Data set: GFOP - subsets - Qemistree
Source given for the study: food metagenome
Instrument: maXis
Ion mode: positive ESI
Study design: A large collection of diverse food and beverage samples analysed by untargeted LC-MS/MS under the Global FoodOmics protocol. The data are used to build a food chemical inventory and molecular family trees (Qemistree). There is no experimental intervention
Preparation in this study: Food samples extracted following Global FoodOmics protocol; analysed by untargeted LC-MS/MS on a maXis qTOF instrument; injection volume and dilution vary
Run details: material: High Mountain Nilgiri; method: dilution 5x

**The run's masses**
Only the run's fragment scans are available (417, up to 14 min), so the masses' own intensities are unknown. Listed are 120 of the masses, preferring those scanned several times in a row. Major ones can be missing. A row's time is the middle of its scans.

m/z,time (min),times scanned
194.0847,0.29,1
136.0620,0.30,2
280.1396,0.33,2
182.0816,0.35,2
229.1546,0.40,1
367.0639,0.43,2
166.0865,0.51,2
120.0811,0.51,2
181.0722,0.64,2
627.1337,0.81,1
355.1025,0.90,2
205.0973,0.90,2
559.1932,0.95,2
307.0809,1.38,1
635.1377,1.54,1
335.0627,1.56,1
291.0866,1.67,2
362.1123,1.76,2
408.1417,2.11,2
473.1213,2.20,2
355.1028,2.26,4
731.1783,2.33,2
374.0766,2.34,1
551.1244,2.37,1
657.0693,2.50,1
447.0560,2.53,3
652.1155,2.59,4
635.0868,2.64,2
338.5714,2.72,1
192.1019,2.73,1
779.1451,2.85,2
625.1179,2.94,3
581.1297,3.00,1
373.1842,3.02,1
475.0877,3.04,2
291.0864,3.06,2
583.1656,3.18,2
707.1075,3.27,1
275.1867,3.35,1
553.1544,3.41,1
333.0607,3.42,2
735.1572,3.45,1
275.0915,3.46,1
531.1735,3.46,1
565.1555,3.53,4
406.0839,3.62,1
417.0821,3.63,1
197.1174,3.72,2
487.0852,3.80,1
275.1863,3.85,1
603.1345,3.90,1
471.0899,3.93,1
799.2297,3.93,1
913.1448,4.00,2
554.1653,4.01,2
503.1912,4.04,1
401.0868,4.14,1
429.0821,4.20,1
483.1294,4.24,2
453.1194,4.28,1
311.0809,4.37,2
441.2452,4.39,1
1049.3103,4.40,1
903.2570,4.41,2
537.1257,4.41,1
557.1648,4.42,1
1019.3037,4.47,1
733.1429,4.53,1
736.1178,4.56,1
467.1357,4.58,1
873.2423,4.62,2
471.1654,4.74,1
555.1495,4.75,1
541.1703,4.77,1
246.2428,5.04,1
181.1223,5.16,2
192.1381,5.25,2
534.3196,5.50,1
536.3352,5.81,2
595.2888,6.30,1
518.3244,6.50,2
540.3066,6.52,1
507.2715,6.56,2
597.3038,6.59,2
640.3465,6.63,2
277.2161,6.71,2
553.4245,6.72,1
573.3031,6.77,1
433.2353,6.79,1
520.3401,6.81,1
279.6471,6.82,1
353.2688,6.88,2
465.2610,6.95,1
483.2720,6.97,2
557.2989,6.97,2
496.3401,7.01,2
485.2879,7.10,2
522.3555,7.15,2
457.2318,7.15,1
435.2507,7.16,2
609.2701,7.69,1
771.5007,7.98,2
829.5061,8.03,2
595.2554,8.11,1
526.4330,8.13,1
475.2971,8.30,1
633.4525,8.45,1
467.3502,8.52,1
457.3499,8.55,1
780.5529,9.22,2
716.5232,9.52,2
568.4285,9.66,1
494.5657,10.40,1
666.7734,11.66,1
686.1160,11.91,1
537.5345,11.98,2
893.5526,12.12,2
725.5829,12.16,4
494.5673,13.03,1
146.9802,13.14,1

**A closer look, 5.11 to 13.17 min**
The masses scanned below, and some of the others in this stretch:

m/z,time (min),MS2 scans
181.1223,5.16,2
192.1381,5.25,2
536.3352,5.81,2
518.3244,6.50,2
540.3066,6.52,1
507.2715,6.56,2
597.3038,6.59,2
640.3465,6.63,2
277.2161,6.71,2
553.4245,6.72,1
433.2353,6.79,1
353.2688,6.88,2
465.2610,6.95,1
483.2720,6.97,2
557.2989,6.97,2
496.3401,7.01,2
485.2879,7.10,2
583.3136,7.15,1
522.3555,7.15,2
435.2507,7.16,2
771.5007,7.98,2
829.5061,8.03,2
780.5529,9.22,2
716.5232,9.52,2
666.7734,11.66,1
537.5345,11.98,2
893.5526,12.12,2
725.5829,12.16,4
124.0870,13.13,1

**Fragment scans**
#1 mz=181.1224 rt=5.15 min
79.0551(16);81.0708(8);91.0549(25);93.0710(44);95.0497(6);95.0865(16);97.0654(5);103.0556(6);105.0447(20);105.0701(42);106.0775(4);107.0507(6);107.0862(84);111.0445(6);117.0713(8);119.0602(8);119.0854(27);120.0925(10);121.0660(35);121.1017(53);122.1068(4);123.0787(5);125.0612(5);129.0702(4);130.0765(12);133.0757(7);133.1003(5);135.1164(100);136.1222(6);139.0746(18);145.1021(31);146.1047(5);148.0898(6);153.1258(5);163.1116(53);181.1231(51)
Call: [M+H]+ of C11H16O2, probably Dihydroactinidiolide, CC1(C)CCCC2(C)OC(=O)C=C12.
Candidates for C11H16O2 [M+H]+, with the chance of each: Dihydroactinidiolide, CC1(C)CCCC2(C)OC(=O)C=C12, p=0.81 | other, p=0.19

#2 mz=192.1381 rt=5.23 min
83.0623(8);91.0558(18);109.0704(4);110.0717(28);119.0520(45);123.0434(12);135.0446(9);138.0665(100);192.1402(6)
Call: Tentative composition C12H18NO+. Much of the strong signal is not assigned to this ion.

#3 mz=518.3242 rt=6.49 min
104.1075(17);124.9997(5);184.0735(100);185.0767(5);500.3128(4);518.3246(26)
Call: Assigned product ions: 184.0735 C5H15NO4P+, 124.9997 C2H6O4P+, 104.1075 C5H14NO+. Level 3: LPC 18:3 | C26H48NO7P | [M+H]+.

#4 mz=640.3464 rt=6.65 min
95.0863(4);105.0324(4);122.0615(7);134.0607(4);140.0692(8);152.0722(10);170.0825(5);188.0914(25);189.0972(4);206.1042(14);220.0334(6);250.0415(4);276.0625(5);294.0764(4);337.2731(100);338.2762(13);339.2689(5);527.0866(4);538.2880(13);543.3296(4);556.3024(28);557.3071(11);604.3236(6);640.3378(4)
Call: Fragments: 556.3024 C28H47NO8P+, 337.2731 C21H37O3+. Ion C29H55NO12P+, likely [M+H]+ of C29H54NO12P; structure open.
Candidates for C29H54NO12P [M+H]+, with the chance of each: CCCCCC=CCC=CCCCCCCCC(=O)OCC(O)COP(=O)(O)OCCNCC1(O)OCC(O)C(O)C1O, p=0.44 | CCCCCC=CCC=CCCCCCCCC(=O)OC(CO)COP(=O)(O)OCCNCC1(O)OCC(O)C(O)C1O, p=0.27 | Hexosyl LPE 18:2, CCCCCC=CCC=CCCCCCCCC(=O)OC(CO)COP(=O)(O)OCCNC1OC(CO)C(O)C(O)C1O, p=0.06 | other, p=0.23

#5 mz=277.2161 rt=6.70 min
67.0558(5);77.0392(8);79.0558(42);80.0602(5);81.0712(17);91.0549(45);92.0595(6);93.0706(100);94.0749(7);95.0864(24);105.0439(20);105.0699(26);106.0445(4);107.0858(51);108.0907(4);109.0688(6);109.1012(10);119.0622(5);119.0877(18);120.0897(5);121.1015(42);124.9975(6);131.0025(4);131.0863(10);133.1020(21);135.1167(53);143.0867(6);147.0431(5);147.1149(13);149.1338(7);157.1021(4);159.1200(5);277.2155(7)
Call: Ion formula C18H29O2+; adduct and structure open.

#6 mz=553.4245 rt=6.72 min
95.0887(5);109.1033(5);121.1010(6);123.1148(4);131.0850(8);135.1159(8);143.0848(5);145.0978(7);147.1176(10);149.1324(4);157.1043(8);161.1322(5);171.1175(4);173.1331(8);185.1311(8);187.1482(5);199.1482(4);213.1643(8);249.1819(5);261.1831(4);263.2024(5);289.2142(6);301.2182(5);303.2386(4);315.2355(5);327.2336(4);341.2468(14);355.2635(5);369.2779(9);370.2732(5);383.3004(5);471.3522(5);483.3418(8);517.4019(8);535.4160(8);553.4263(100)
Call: Fragment formulas: 535.4160 C36H55O3+, 369.2779 C25H37O2+, 341.2468 C23H33O2+, 147.1176 C11H15+. Tentative composition C36H57O4+.

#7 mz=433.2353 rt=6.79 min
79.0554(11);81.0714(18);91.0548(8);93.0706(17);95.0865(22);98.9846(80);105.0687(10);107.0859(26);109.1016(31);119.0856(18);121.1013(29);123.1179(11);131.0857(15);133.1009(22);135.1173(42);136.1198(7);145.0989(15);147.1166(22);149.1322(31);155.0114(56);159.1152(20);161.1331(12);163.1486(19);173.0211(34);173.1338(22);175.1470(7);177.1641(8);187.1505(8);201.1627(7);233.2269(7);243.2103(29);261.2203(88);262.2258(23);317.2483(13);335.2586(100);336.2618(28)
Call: Ion C21H38O7P+, likely [M+H]+ of C21H37O7P; structure open. Likely class: Glycerophospholipids.

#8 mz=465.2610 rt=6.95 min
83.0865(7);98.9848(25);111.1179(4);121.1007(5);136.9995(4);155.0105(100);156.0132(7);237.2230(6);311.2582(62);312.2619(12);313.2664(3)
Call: A weak lead: LPG 16:1, C22H43O9P, [M+H-H2O]+.

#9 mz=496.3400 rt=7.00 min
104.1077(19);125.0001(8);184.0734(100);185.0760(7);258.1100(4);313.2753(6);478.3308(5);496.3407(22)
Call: Fragments are those of a lysophosphatidylcholine. Mass fits LPC 16:0, C24H50NO7P, as [M+H]+.

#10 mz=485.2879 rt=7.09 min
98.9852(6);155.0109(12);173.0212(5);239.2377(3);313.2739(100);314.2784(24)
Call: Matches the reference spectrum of LPG 16:0: C22H45O9P, ion [M+H]+.

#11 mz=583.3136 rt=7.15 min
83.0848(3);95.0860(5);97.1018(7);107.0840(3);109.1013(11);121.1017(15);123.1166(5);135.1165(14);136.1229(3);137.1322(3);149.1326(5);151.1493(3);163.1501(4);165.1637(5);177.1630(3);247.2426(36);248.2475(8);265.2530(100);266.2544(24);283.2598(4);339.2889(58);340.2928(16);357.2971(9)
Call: Ion C27H51O11S+, likely [M+H]+ of C27H50O11S; structure open.

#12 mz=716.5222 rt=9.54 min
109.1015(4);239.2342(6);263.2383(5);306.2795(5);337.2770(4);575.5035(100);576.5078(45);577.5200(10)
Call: PE 34:2, C39H74NO8P, [M+H]+; phosphatidylethanolamine by its class-specific fragments.

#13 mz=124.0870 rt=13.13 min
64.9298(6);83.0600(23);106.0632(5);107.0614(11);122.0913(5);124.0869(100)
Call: Ion formula C6H10N3+; adduct and structure open.

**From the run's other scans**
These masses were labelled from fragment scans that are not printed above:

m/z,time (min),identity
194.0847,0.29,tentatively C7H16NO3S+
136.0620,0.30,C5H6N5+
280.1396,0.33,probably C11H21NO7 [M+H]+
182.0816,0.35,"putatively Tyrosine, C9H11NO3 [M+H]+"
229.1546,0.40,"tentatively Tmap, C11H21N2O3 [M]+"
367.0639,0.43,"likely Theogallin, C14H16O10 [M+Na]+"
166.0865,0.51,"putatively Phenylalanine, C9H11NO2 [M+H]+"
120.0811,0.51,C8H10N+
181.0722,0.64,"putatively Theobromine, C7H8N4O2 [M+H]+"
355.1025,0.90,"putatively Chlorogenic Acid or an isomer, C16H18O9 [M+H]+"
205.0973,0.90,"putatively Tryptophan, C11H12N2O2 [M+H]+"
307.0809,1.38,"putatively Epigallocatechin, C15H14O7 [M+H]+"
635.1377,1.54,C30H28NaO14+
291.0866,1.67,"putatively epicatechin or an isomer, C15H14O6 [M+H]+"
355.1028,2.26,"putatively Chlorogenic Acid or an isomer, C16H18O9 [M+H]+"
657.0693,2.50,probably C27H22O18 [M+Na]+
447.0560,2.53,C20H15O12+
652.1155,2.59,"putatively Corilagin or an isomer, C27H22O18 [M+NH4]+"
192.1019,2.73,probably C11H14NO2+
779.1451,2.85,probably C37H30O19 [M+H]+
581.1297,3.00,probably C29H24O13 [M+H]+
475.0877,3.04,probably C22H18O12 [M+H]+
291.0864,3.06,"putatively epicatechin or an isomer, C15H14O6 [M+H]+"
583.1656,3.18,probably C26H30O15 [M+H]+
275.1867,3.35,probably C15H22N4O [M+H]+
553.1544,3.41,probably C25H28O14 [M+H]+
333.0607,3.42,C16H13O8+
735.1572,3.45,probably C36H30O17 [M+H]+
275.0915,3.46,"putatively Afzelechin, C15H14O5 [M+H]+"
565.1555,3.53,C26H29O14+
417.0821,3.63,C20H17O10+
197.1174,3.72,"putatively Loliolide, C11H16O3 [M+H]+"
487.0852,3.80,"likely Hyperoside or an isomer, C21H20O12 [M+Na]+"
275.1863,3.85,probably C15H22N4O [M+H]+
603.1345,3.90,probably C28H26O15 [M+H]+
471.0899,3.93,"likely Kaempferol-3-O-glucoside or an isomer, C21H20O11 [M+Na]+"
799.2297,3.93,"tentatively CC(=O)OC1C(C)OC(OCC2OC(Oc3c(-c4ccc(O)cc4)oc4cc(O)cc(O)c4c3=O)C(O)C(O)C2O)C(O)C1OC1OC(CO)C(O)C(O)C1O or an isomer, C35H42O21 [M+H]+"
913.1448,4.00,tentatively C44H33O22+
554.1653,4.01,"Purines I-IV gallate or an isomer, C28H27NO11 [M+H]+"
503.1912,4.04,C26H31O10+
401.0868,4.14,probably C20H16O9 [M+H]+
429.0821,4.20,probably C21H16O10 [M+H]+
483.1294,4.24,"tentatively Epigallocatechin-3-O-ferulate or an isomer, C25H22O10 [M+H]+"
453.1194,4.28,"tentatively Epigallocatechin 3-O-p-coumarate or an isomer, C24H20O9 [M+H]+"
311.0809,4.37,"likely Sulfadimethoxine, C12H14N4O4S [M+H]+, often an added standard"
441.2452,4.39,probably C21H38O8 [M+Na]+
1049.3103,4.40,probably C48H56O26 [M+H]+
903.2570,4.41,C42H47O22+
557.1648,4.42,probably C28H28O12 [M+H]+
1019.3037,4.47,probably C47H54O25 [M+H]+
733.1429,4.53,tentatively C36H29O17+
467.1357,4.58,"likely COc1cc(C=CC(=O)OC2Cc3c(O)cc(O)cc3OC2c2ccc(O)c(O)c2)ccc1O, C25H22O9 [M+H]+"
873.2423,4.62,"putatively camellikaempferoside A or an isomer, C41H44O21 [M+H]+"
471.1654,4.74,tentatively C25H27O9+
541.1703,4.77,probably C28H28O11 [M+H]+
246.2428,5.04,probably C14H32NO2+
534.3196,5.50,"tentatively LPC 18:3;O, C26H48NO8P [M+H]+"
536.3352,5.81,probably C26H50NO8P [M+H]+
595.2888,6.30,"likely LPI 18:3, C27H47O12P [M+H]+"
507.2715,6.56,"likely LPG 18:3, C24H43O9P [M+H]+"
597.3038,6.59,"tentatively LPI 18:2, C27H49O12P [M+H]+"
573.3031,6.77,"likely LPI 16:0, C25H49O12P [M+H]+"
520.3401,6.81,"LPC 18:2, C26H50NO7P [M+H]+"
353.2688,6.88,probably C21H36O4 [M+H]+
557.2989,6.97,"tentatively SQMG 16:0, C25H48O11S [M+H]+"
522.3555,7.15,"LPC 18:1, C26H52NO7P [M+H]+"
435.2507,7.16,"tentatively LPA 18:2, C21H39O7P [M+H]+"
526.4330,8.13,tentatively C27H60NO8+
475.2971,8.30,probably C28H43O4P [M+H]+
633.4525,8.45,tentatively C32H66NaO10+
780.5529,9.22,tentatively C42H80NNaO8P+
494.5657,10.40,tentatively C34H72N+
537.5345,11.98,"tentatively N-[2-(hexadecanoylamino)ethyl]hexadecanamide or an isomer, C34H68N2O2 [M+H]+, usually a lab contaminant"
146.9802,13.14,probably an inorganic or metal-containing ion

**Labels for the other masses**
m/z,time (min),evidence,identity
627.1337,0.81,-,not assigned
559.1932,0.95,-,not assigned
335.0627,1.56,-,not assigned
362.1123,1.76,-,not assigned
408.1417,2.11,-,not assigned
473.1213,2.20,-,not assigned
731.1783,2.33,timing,probably [2M+Na]+ of the molecule that gives 355.1028 (putatively Chlorogenic Acid or an isomer)
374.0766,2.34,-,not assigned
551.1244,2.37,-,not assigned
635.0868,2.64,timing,probably [M+H]+ of the molecule that gives 652.1155 (putatively Corilagin or an isomer)
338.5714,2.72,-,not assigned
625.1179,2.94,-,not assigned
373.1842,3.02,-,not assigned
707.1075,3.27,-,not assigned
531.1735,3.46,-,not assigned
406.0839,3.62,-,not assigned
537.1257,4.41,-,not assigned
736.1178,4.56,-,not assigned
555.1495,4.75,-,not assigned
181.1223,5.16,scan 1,"likely Dihydroactinidiolide, C11H16O2 [M+H]+"
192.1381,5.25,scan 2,tentatively C12H18NO+ (the spectrum may be mixed)
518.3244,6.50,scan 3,"LPC 18:3, C26H48NO7P [M+H]+"
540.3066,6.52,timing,probably [M+Na]+ of the molecule that gives 518.3244 (LPC 18:3)
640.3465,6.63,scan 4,probably C29H54NO12P [M+H]+
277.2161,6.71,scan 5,C18H29O2+
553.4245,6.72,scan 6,tentatively C36H57O4+
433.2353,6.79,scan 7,probably C21H37O7P [M+H]+
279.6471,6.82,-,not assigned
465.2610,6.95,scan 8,"tentatively LPG 16:1, C22H43O9P [M+H-H2O]+"
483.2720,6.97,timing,probably [M+H]+ of the molecule that gives 465.2610 (tentatively LPG 16:1)
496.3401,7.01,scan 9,"LPC 16:0, C24H50NO7P [M+H]+"
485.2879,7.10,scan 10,"putatively LPG 16:0, C22H45O9P [M+H]+"
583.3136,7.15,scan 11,probably C27H50O11S [M+H]+
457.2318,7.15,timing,probably [M+Na]+ of the molecule that gives 435.2507 (tentatively LPA 18:2)
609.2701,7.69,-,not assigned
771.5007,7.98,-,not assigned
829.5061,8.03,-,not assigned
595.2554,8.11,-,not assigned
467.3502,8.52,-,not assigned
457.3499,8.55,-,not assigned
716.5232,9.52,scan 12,"PE 34:2, C39H74NO8P [M+H]+"
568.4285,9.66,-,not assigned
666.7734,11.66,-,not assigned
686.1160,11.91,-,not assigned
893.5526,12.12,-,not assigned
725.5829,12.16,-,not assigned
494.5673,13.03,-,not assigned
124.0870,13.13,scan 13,C6H10N3+

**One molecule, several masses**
- At 2.26 min, 2 masses probably come from one molecule, putatively Chlorogenic Acid or an isomer (C16H18O9): 355.1028 [M+H]+ and 731.1783 [2M+Na]+.
- At 2.59 min, 2 masses probably come from one molecule, putatively Corilagin or an isomer (C27H22O18): 652.1155 [M+NH4]+ and 635.0868 [M+H]+.
- At 6.50 min, 2 masses probably come from one molecule, LPC 18:3 (C26H48NO7P): 518.3244 [M+H]+ and 540.3066 [M+Na]+.
- At 6.95 min, 2 masses probably come from one molecule, tentatively LPG 16:1 (C22H43O9P): 465.2610 [M+H-H2O]+ and 483.2720 [M+H]+.
- At 7.16 min, 2 masses probably come from one molecule, tentatively LPA 18:2 (C21H39O7P): 435.2507 [M+H]+ and 457.2318 [M+Na]+.